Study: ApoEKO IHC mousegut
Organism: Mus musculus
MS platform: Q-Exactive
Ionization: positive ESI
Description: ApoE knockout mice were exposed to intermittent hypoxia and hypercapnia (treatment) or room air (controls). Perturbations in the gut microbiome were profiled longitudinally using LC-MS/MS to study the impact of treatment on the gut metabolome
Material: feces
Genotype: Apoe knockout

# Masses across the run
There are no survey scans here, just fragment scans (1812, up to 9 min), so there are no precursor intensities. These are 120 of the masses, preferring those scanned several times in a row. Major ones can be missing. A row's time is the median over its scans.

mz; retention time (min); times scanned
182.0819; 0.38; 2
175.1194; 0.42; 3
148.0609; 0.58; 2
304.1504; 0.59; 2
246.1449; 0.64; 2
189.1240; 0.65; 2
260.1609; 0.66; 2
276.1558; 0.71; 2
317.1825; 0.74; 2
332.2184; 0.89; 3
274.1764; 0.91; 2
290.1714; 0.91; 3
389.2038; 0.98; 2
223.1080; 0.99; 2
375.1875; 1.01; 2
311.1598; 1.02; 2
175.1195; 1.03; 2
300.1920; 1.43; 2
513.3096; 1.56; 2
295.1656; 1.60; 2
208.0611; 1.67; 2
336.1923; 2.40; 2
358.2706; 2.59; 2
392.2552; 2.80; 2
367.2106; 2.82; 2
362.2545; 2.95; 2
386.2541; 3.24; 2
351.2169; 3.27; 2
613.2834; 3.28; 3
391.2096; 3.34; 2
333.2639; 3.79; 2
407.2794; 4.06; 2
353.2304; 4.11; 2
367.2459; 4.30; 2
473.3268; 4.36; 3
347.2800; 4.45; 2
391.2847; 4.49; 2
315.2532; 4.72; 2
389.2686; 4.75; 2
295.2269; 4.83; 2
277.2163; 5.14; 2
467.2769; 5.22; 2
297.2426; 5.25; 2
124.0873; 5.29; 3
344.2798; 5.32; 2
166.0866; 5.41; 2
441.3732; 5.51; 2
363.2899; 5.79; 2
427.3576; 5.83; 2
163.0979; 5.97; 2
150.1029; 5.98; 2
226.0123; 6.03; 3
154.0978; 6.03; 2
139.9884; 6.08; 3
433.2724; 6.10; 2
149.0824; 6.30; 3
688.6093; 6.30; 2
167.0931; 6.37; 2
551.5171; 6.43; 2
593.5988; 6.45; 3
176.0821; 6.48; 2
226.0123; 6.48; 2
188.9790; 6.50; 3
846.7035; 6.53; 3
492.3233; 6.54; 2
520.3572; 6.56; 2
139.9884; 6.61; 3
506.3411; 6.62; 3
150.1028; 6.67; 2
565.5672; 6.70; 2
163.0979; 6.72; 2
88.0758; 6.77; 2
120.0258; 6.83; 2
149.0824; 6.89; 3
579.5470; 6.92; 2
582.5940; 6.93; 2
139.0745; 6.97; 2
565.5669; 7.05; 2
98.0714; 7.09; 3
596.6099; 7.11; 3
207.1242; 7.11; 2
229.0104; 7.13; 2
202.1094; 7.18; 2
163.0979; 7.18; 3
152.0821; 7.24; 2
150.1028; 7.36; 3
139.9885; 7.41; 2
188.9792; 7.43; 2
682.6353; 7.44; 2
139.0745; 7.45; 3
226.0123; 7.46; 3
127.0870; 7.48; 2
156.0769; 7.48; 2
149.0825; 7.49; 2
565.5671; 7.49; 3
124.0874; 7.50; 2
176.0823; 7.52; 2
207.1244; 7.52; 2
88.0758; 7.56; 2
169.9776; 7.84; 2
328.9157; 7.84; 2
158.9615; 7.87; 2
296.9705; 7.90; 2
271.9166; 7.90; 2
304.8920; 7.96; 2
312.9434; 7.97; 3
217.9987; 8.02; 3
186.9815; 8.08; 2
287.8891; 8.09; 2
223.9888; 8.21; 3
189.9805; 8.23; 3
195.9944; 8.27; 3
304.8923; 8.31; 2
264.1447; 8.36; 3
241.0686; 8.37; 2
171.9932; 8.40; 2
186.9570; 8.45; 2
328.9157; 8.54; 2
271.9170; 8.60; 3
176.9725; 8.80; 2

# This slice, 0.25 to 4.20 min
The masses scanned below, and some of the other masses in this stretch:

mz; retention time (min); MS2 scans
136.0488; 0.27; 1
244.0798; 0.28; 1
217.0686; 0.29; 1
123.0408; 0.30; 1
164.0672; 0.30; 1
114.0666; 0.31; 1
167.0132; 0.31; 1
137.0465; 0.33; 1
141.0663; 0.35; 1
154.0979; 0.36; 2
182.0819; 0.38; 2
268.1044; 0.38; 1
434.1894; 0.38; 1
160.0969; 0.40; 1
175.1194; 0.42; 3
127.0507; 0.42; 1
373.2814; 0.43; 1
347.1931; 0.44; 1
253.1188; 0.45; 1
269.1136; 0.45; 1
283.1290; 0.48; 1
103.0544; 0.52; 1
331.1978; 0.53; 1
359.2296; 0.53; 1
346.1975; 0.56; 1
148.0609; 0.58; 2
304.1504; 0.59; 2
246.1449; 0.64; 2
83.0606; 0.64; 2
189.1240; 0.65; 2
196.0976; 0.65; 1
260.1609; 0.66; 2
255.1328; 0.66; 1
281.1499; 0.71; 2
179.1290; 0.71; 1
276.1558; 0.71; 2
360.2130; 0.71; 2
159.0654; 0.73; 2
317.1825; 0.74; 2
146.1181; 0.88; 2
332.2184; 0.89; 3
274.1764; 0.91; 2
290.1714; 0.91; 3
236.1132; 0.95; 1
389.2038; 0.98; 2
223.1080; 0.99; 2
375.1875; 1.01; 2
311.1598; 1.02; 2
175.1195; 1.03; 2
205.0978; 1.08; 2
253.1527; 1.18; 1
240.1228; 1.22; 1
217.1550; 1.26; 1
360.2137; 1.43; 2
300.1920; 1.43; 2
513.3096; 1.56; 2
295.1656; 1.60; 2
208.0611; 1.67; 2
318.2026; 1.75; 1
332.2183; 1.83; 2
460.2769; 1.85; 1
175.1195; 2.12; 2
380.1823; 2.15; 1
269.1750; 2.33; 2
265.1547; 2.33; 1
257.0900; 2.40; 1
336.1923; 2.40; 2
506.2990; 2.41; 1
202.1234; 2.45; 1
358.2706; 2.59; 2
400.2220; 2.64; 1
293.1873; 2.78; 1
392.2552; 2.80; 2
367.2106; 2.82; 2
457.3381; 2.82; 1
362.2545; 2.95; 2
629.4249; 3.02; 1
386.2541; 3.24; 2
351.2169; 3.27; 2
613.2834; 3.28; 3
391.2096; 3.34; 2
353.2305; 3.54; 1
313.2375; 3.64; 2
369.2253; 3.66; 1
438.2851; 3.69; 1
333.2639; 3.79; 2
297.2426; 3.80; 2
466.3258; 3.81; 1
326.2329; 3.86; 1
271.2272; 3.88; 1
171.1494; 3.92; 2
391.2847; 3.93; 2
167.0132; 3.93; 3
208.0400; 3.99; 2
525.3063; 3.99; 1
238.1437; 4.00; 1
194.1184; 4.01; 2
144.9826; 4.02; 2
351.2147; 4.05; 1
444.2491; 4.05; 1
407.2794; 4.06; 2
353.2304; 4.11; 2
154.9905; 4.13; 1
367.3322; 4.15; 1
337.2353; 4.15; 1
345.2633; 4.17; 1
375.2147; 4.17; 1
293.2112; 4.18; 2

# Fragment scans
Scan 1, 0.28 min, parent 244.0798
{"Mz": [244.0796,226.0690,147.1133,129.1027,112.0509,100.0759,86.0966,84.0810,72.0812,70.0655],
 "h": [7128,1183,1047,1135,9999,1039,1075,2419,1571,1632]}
C8H15NNaO6+; most likely C8H15NO6 as [M+Na]+. No structure assigned.

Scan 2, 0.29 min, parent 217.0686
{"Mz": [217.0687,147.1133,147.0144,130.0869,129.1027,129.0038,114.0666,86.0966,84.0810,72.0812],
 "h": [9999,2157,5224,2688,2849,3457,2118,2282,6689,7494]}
By mass alone: 114.0666 C4H8N3O+. No confident formula. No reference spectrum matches.

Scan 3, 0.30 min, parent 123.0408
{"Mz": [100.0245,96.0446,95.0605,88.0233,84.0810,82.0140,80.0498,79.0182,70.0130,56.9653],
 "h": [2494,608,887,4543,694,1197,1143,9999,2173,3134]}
Reads as magnesium adduct ion (MgC4H7N2O+). A better scan would help confirm this.

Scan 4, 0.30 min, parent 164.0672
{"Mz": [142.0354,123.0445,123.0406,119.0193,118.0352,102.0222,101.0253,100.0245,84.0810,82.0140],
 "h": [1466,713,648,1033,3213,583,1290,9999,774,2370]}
Reads as magnesium adduct ion (MgC6H10N3O+). A better scan would help confirm this.

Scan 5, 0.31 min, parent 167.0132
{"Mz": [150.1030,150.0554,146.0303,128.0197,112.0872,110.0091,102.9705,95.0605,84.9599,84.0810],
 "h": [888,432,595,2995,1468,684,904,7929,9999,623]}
Reads as inorganic or metal-containing ion. A better scan would help confirm this.

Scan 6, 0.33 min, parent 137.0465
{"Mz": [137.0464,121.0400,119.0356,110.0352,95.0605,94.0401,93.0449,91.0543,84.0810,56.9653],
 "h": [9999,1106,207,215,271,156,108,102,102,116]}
C5H5N4O+; most likely C5H4N4O as [M+H]+. No structure assigned.

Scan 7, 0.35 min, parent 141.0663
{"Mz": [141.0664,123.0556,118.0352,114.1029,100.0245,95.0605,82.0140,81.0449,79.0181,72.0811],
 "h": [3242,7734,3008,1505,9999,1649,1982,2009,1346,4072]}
Composition C6H9N2O2+; not identified further. Some main peaks are unassigned, so the spectrum may be mixed.

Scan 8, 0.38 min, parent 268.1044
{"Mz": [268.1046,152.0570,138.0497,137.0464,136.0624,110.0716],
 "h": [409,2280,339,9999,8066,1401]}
Likely Adenosine, Nc1ncnc2c1ncn2C1OC(CO)C(O)C1O (C10H13N5O4, [M+H]+). Likely class: Purine nucleosides.
Ranked candidates for C10H13N5O4 [M+H]+: Adenosine, Nc1ncnc2c1ncn2C1OC(CO)C(O)C1O: 79% | not listed: 21%
Peak assignments: 110.0716 C5H8N3+ (loss of C5H6N2O4) | 136.0624 C5H6N5+ protonated adenine | 137.0464 C5H5N4O+ (loss of C5H9NO3) | 152.0570 C5H6N5O+ (loss of C5H8O3) | 268.1046 C10H14N5O4+ precursor

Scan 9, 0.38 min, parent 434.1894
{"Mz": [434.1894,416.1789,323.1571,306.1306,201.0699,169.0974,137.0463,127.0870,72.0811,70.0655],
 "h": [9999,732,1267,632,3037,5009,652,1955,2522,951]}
C17H32N5O4S2+; most likely C17H31N5O4S2 as [M+H]+. No structure assigned. Likely class: Carboxylic acids and derivatives.
Peak assignments: 70.0655 C4H8N+ | 72.0811 C4H10N+ | 127.0870 C6H11N2O+ | 169.0974 C8H13N2O2+ | 306.1306 C12H24N3O2S2+ (loss of C5H8N2O2) | 323.1571 C12H27N4O2S2+ (loss of C5H5NO2) | 416.1789 C17H30N5O3S2+ (loss of H2O) | 434.1894 C17H32N5O4S2+ precursor

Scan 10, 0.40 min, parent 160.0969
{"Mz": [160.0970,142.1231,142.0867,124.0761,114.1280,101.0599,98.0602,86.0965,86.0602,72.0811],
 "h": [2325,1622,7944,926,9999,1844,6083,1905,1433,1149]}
C7H14NO3+; most likely C7H13NO3 as [M+H]+. No structure assigned. Likely class: Pyrrolidines.
Ranked candidates for C7H13NO3 [M+H]+: 1-(2,3-dihydroxypropyl)pyrrolidin-2-one, O=C1CCCN1CC(O)CO (in silico): 19% | not listed: 81%
Peak assignments: 72.0811 C4H10N+ (loss of C3H4O3) | 86.0602 C4H8NO+ (loss of C3H6O2) | 86.0965 C5H12N+ (loss of C2H2O3) | 98.0602 C5H8NO+ (loss of C2H6O2) | 101.0599 C5H9O2+ (loss of C2H5NO) | 124.0761 C7H10NO+ (loss of 2 H2O) | 142.0867 C7H12NO2+ (loss of H2O) | 160.0970 C7H14NO3+ precursor

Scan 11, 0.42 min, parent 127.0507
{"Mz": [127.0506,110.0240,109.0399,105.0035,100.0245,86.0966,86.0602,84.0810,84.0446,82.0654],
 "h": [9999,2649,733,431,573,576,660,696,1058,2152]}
Likely Thymine, Cc1cnc(O)nc1O (C5H6N2O2, [M+H]+).

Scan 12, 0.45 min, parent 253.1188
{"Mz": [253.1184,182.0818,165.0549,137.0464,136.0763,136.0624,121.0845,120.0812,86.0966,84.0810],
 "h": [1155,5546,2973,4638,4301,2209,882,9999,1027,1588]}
[M+H]+ of C12H16N2O4; a weak lead is H-Phe-Ser-OH, NC(Cc1ccccc1)C(=O)NC(CO)C(=O)O or something close to it. Likely class: Carboxylic acids and derivatives.
Ranked candidates for C12H16N2O4 [M+H]+: H-Phe-Ser-OH, NC(Cc1ccccc1)C(=O)NC(CO)C(=O)O: 40% | CC(N)C(=O)NC(Cc1ccc(O)cc1)C(=O)O: 7% | not listed: 53%
Peak assignments: 84.0810 C5H10N+ (loss of C7H7NO4) | 86.0966 C5H12N+ (loss of C7H5NO4) | 120.0812 C8H10N+ (loss of C4H7NO4) | 136.0763 C8H10NO+ (loss of C4H7NO3) | 165.0549 C9H9O3+ (loss of C3H8N2O) | 182.0818 C9H12NO3+ (loss of C3H5NO) | 253.1184 C12H17N2O4+ precursor

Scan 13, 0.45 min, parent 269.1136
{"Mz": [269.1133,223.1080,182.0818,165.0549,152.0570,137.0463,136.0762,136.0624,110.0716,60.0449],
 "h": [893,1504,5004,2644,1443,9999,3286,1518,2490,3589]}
[M+H]+ of C12H16N2O5; a weak lead is Ser-Tyr, NC(CO)C(=O)NC(Cc1ccc(O)cc1)C(=O)O or something close to it. Likely class: Carboxylic acids and derivatives.
Peak assignments: 60.0449 C2H6NO+ | 136.0762 C8H10NO+ (loss of C4H7NO4) | 165.0549 C9H9O3+ (loss of C3H8N2O2) | 182.0818 C9H12NO3+ (loss of C3H5NO2) | 223.1080 C11H15N2O3+ (loss of CH2O2) | 269.1133 C12H17N2O5+ precursor

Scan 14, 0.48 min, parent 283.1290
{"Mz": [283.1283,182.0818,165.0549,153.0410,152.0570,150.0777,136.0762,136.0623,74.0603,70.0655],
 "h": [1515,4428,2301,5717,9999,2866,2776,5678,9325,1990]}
Composition C13H19N2O5+; not identified further. Likely class: Carboxylic acids and derivatives.
Peak assignments: 70.0655 C4H8N+ | 74.0603 C3H8NO+ | 136.0762 C8H10NO+ (loss of C5H9NO4) | 165.0549 C9H9O3+ (loss of C4H10N2O2) | 182.0818 C9H12NO3+ (loss of C4H7NO2) | 283.1283 C13H19N2O5+ precursor

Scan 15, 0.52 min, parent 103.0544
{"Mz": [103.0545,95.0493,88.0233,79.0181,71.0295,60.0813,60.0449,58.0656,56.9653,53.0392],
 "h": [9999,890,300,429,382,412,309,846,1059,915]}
Best ion formula, uncertain: C8H7+. Another ion of the same compound would help confirm this.

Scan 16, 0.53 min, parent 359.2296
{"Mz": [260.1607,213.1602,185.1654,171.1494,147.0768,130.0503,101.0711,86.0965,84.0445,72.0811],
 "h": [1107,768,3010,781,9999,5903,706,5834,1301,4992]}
C16H31N4O5+; most likely C16H30N4O5 as [M+H]+. No structure assigned. Likely class: Polypeptides.
Ranked candidates for C16H30N4O5 [M+H]+: Val-Leu-Gln, CC(C)CC(NC(=O)C(N)C(C)C)C(=O)NC(CCC(N)=O)C(=O)O: 21% | Val-Ile-Gln, CCC(C)C(NC(=O)C(N)C(C)C)C(=O)NC(CCC(N)=O)C(=O)O: 12% | not listed: 67%
Peak assignments: 72.0811 C4H10N+ | 84.0445 C4H6NO+ | 86.0965 C5H12N+ | 101.0711 C4H9N2O+ | 130.0503 C5H8NO3+ | 147.0768 C5H11N2O3+ | 171.1494 C9H19N2O+ (loss of C7H12N2O4) | 185.1654 C10H21N2O+ (loss of C6H10N2O4) | 213.1602 C11H21N2O2+ (loss of C5H10N2O3) | 260.1607 C11H22N3O4+ (loss of C5H9NO)

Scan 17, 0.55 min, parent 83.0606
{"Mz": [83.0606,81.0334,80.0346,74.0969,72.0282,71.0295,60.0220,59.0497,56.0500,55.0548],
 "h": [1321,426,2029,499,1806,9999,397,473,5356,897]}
Composition C4H7N2+; not identified further. A better scan would help confirm this. Some main peaks are unassigned, so the spectrum may be mixed.

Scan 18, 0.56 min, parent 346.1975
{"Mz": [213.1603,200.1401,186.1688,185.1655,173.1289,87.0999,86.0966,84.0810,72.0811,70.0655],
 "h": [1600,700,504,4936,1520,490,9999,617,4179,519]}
C15H28N3O6+; most likely C15H27N3O6 as [M+H]+. No structure assigned. Likely class: Polypeptides.
Ranked candidates for C15H27N3O6 [M+H]+: Val-Leu-Asp, CC(C)CC(NC(=O)C(N)C(C)C)C(=O)NC(CC(=O)O)C(=O)O: 11% | Val-Ile-Asp, CCC(C)C(NC(=O)C(N)C(C)C)C(=O)NC(CC(=O)O)C(=O)O: 5% | Leu-Val-Asp, CC(C)CC(N)C(=O)NC(C(=O)NC(CC(=O)O)C(=O)O)C(C)C: 3% | not listed: 81%
Peak assignments: 70.0655 C4H8N+ | 72.0811 C4H10N+ | 84.0810 C5H10N+ | 86.0966 C5H12N+ | 173.1289 C8H17N2O2+ (loss of C7H11NO4) | 185.1655 C10H21N2O+ (loss of C5H7NO5) | 200.1401 C9H18N3O2+ (loss of C6H10O4) | 213.1603 C11H21N2O2+ (loss of C4H7NO4)

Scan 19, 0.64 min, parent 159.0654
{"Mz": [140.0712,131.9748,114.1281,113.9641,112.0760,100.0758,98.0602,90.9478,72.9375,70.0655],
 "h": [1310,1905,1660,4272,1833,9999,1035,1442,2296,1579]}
By mass alone: 98.0602 C5H8NO+. No confident formula. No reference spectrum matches.

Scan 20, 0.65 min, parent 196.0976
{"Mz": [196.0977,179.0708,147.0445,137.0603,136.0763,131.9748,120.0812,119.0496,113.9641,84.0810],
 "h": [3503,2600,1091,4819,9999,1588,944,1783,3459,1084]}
Tentatively Tyrosine methyl ester, COC(=O)C(N)Cc1ccc(O)cc1 (C10H13NO3, [M+H]+).
Ranked candidates for C10H13NO3 [M+H]+: Tyrosine methyl ester, COC(=O)C(N)Cc1ccc(O)cc1: 58% | not listed: 42%
Peak assignments: 84.0810 C5H10N+ (loss of C5H4O3) | 119.0496 C8H7O+ (loss of C2H7NO2) | 120.0812 C8H10N+ (loss of C2H4O3) | 136.0763 C8H10NO+ (loss of C2H4O2) | 137.0603 C8H9O2+ (loss of C2H5NO) | 147.0445 C9H7O2+ | 179.0708 C10H11O3+ (loss of NH3) | 196.0977 C10H14NO3+ precursor

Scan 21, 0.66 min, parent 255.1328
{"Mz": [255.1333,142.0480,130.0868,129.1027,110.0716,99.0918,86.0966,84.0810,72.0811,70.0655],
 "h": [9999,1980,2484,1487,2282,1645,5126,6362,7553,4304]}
Best ion formula, uncertain: C10H20N2NaO4+. A better scan would help confirm this.
Peak assignments: 70.0655 C4H8N+ (loss of C6H12NNaO4) | 72.0811 C4H10N+ (loss of C6H10NNaO4) | 84.0810 C5H10N+ (loss of C5H10NNaO4) | 86.0966 C5H12N+ (loss of C5H8NNaO4) | 99.0918 C5H11N2+ (loss of C5H9NaO4) | 129.1027 C6H13N2O+ (loss of C4H7NaO3) | 130.0868 C6H12NO2+ (loss of C4H8NNaO2) | 142.0480 C4H9NNaO3+ (loss of C6H11NO) | 255.1333 C10H20N2NaO4+ precursor

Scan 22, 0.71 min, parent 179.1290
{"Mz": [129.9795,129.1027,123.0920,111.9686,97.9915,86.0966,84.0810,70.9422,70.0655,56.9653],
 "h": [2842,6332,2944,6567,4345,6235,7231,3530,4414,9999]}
By mass alone: 123.0920 C7H11N2+, 84.0810 C5H10N+, 70.0655 C4H8N+. Possible markers: 84.0810 (lysine or pipecolate immonium), 70.0655 (proline immonium). No confident formula. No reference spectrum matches.

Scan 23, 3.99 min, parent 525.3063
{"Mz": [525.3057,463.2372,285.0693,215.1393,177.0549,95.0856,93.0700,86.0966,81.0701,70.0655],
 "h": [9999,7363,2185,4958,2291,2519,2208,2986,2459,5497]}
By mass alone: 95.0856 C7H11+, 93.0700 C7H9+, 86.0966 C5H12N+, 81.0701 C6H9+, 70.0655 C4H8N+. Possible markers: 70.0655 (proline immonium). No confident formula. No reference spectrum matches.

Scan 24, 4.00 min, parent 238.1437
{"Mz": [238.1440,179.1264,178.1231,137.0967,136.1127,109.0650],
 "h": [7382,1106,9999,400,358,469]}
C13H20NO3+; most likely C13H19NO3 as [M+H]+. No structure assigned.
Peak assignments: 109.0650 C7H9O+ (loss of C6H11NO2) | 178.1231 C11H16NO+ (loss of C2H4O2) | 238.1440 C13H20NO3+ precursor

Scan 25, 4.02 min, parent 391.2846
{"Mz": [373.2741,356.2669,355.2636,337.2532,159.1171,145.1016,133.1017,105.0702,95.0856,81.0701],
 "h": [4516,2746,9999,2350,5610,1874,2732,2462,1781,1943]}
Likely cholic acid, CC(CCC(=O)O)C1CCC2C3C(O)CC4CC(O)CCC4(C)C3CC(O)C12C or a close isomer (C24H40O5, [M+H-H2O]+). Likely class: Steroids and steroid derivatives.
Ranked candidates: cholic acid, CC(CCC(=O)O)C1CCC2C3C(O)CC4CC(O)CCC4(C)C3CC(O)C12C as [M+H-H2O]+: 35% | CC(CCC(=O)O)C1CCC2C3CCC4CC(O)CCC4(C)C34OC4CC12C as [M+H]+: 4% | 3beta-Hydroxy-11-oxo-5beta-cholan-24-oic Acid, CC(CCC(=O)O)C1CCC2C3CCC4CC(O)CCC4(C)C3C(=O)CC12C as [M+H]+: 4% | CC(CCC(=O)O)C1CCC2C3C(O)CC4CC(O)CCC4(C)C3C(O)CC12C as [M+H-H2O]+: 4% | 3alpha,12alpha,15alpha-Trihydroxy-5beta-cholan-24-oic Acid, CC(CCC(=O)O)C1CC(O)C2C3CCC4CC(O)CCC4(C)C3CC(O)C12C as [M+H-H2O]+: 4% | not listed: 49%
Peak assignments: 81.0701 C6H9+ | 95.0856 C7H11+ | 105.0702 C8H9+ | 133.1017 C10H13+ | 145.1016 C11H13+ | 159.1171 C12H15+ | 337.2532 C24H33O+ (loss of 3 H2O) | 355.2636 C24H35O2+ (loss of 2 H2O) | 373.2741 C24H37O3+ (loss of H2O)

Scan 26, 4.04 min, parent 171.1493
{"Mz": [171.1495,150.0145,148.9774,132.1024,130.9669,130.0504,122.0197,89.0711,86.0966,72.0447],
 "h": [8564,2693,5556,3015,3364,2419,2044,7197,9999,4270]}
[M+H]+ of C9H18N2O; a weak lead is 3-Cyclohexyl-1,1-dimethylurea, CN(C)C(=O)NC1CCCCC1 or something close to it.

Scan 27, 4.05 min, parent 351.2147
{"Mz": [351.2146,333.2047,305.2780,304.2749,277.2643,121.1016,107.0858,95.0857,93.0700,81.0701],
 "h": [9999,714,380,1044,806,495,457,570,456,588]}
Best ion formula, uncertain: C18H32NaO5+. Another ion of the same compound would help confirm this.
Peak assignments: 81.0701 C6H9+ | 93.0700 C7H9+ | 95.0857 C7H11+ | 107.0858 C8H11+ | 121.1016 C9H13+ | 333.2047 C18H30NaO4+ (loss of H2O) | 351.2146 C18H32NaO5+ precursor

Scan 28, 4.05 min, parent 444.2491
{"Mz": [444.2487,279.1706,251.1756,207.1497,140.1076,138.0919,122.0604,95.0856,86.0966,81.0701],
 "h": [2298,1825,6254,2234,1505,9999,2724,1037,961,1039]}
By mass alone: 140.1076 C8H14NO+, 138.0919 C8H12NO+, 122.0604 C7H8NO+, 95.0856 C7H11+, 86.0966 C5H12N+, 81.0701 C6H9+. Candidate ion formulas, none certain: C24H34N3O5+ 0.24. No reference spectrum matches.

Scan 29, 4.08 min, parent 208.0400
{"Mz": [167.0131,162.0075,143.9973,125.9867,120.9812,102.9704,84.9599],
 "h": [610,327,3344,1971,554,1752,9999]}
Reads as calcium adduct ion (CaC7H10N3O2+).

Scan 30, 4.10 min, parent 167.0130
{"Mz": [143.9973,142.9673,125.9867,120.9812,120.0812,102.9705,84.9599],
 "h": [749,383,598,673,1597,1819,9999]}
Reads as calcium adduct ion (CaC5H7N2O2+).

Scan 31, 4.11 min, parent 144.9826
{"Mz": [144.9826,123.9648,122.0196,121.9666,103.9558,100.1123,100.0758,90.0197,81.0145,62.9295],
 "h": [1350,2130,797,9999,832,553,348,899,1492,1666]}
Reads as inorganic or metal-containing ion.

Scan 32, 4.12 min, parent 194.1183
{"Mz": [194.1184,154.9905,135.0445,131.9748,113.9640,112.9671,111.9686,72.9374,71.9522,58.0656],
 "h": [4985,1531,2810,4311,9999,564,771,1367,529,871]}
Best ion formula, uncertain: C11H16NO2+. A better scan would help confirm this. Some main peaks are unassigned, so the spectrum may be mixed.

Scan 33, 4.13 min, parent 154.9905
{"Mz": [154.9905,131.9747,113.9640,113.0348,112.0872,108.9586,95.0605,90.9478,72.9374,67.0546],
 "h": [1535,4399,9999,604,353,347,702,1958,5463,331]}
Reads as inorganic or metal-containing ion.

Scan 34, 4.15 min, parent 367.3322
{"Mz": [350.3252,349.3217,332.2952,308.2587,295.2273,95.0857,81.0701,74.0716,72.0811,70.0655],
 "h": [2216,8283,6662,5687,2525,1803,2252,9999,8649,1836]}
Composition C22H43N2O2+; not identified further.
Peak assignments: 70.0655 C4H8N+ | 72.0811 C4H10N+ | 81.0701 C6H9+ | 95.0857 C7H11+ | 308.2587 C19H34NO2+ (loss of C3H9N) | 332.2952 C22H38NO+ (loss of H2O + NH3) | 349.3217 C22H41N2O+ (loss of H2O)

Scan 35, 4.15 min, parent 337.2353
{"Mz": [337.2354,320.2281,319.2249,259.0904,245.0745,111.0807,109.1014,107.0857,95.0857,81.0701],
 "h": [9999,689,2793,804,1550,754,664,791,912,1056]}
Best ion formula, uncertain: C18H34NaO4+. A better scan would help confirm this.
Peak assignments: 81.0701 C6H9+ | 95.0857 C7H11+ | 107.0857 C8H11+ | 109.1014 C8H13+ | 111.0807 C7H11O+ | 319.2249 C18H32NaO3+ (loss of H2O) | 337.2354 C18H34NaO4+ precursor

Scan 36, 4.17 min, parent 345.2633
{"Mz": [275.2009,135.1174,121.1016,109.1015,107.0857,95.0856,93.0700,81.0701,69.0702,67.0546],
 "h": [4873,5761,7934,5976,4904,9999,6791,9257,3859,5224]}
By mass alone: 135.1174 C10H15+, 121.1016 C9H13+, 109.1015 C8H13+, 107.0857 C8H11+, 95.0856 C7H11+, 93.0700 C7H9+, 81.0701 C6H9+, 69.0702 C5H9+, 67.0546 C5H7+. No confident formula. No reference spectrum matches.

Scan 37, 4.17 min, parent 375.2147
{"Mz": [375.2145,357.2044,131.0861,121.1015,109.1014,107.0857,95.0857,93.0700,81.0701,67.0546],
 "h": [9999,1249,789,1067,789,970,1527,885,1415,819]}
Losses from the precursor: H2O to 357.2044. By mass alone: 131.0861 C10H11+, 121.1015 C9H13+, 109.1014 C8H13+, 107.0857 C8H11+, 95.0857 C7H11+, 93.0700 C7H9+, 81.0701 C6H9+, 67.0546 C5H7+. No confident formula. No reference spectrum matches.

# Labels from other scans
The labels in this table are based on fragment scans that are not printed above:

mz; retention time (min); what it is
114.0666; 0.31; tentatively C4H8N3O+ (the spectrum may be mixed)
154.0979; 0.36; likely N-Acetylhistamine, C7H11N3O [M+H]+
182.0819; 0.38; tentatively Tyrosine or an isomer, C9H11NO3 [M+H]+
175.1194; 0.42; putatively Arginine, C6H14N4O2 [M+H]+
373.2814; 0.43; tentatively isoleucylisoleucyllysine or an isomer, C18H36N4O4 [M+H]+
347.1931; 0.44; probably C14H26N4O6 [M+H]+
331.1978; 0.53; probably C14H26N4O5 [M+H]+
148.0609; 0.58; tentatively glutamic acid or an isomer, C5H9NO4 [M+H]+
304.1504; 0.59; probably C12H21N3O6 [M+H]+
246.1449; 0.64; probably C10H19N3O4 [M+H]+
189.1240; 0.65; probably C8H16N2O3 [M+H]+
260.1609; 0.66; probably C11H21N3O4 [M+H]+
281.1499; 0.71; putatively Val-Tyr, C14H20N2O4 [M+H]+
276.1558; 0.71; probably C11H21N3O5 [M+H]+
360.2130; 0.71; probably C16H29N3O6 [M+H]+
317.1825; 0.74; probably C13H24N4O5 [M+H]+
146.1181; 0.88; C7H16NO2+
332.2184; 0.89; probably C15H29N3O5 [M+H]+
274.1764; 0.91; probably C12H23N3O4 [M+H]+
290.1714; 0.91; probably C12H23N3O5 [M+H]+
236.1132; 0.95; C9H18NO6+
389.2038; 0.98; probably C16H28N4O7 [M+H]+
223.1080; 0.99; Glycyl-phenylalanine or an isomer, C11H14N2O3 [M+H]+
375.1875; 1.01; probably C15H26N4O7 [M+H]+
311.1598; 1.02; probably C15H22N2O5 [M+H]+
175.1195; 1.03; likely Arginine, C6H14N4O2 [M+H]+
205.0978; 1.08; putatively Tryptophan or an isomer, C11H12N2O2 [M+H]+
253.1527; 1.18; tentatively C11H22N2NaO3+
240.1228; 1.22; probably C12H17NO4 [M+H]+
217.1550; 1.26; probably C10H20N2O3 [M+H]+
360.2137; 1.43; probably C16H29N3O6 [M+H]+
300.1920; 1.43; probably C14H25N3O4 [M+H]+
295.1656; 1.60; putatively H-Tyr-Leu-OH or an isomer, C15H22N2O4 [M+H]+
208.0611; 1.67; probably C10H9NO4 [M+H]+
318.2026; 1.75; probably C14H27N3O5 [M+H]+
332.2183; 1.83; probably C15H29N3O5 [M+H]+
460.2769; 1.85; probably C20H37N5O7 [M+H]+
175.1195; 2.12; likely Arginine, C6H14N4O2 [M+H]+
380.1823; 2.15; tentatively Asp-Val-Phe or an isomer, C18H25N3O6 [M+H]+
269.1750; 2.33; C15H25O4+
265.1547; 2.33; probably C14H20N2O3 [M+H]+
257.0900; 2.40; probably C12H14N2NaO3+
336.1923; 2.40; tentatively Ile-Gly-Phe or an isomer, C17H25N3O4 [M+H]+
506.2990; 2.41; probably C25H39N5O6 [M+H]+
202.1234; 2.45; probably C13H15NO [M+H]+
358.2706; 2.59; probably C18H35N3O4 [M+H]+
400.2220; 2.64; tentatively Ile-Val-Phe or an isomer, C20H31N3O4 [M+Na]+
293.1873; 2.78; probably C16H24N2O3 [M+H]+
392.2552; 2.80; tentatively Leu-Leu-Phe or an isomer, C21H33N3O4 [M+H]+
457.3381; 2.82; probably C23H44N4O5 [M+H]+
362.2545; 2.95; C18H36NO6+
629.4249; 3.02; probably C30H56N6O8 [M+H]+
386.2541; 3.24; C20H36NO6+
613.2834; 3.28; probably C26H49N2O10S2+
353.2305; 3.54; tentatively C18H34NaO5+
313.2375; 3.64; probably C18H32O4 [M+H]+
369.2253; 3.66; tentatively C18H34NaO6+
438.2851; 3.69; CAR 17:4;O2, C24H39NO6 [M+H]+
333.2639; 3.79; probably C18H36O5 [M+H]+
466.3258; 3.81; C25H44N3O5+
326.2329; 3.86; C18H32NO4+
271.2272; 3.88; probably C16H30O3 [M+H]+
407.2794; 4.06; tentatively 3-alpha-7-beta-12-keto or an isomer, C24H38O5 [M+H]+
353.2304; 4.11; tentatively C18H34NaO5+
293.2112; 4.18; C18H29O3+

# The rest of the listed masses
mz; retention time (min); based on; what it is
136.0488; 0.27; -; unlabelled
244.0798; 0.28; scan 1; probably C8H15NO6 [M+Na]+
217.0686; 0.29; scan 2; unlabelled
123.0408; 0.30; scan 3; probably a magnesium adduct ion
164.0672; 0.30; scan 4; probably a magnesium adduct ion
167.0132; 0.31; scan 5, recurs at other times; probably an inorganic or metal-containing ion (perhaps background, or a peak's tail)
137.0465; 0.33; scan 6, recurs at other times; probably C5H4N4O [M+H]+ (perhaps background, or a peak's tail)
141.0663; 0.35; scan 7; probably C6H9N2O2+ (the spectrum may be mixed)
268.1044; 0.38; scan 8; likely Adenosine, C10H13N5O4 [M+H]+
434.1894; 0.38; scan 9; probably C17H31N5O4S2 [M+H]+
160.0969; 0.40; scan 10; probably C7H13NO3 [M+H]+
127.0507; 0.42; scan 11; likely Thymine, C5H6N2O2 [M+H]+
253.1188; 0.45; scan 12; tentatively H-Phe-Ser-OH or an isomer, C12H16N2O4 [M+H]+
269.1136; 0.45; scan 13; tentatively Ser-Tyr or an isomer, C12H16N2O5 [M+H]+
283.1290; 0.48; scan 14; C13H19N2O5+
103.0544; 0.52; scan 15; tentatively C8H7+
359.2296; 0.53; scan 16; probably C16H30N4O5 [M+H]+
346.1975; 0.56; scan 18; probably C15H27N3O6 [M+H]+
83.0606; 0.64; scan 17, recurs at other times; probably C4H7N2+ (the spectrum may be mixed) (perhaps background, or a peak's tail)
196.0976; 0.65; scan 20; tentatively Tyrosine methyl ester, C10H13NO3 [M+H]+
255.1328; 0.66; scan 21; tentatively C10H20N2NaO4+
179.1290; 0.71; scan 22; unlabelled
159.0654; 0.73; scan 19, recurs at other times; unlabelled (perhaps background, or a peak's tail)
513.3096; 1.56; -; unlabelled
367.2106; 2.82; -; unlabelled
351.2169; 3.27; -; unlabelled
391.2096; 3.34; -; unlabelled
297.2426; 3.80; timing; probably [M+H-2H2O]+ of the molecule that gives 333.2639 (C18H36O5)
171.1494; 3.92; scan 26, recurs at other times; tentatively 3-Cyclohexyl-1,1-dimethylurea or an isomer, C9H18N2O [M+H]+ (perhaps background, or a peak's tail)
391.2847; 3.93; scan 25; likely cholic acid or an isomer, C24H40O5 [M+H-H2O]+
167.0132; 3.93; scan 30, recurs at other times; probably a calcium adduct ion (perhaps background, or a peak's tail)
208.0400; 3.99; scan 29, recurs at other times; probably a calcium adduct ion (perhaps background, or a peak's tail)
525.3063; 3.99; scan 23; unlabelled
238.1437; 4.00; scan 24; probably C13H19NO3 [M+H]+
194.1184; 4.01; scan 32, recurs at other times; tentatively C11H16NO2+ (the spectrum may be mixed) (perhaps background, or a peak's tail)
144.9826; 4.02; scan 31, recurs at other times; probably an inorganic or metal-containing ion (perhaps background, or a peak's tail)
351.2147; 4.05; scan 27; tentatively C18H32NaO5+
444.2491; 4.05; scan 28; unlabelled
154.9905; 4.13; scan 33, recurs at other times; probably an inorganic or metal-containing ion (perhaps background, or a peak's tail)
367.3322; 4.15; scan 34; C22H43N2O2+
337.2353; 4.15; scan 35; tentatively C18H34NaO4+
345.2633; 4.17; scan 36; unlabelled
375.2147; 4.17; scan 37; unlabelled

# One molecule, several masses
- At 3.79 min, 2 masses probably come from one molecule, C18H36O5: 333.2639 [M+H]+ and 297.2426 [M+H-2H2O]+.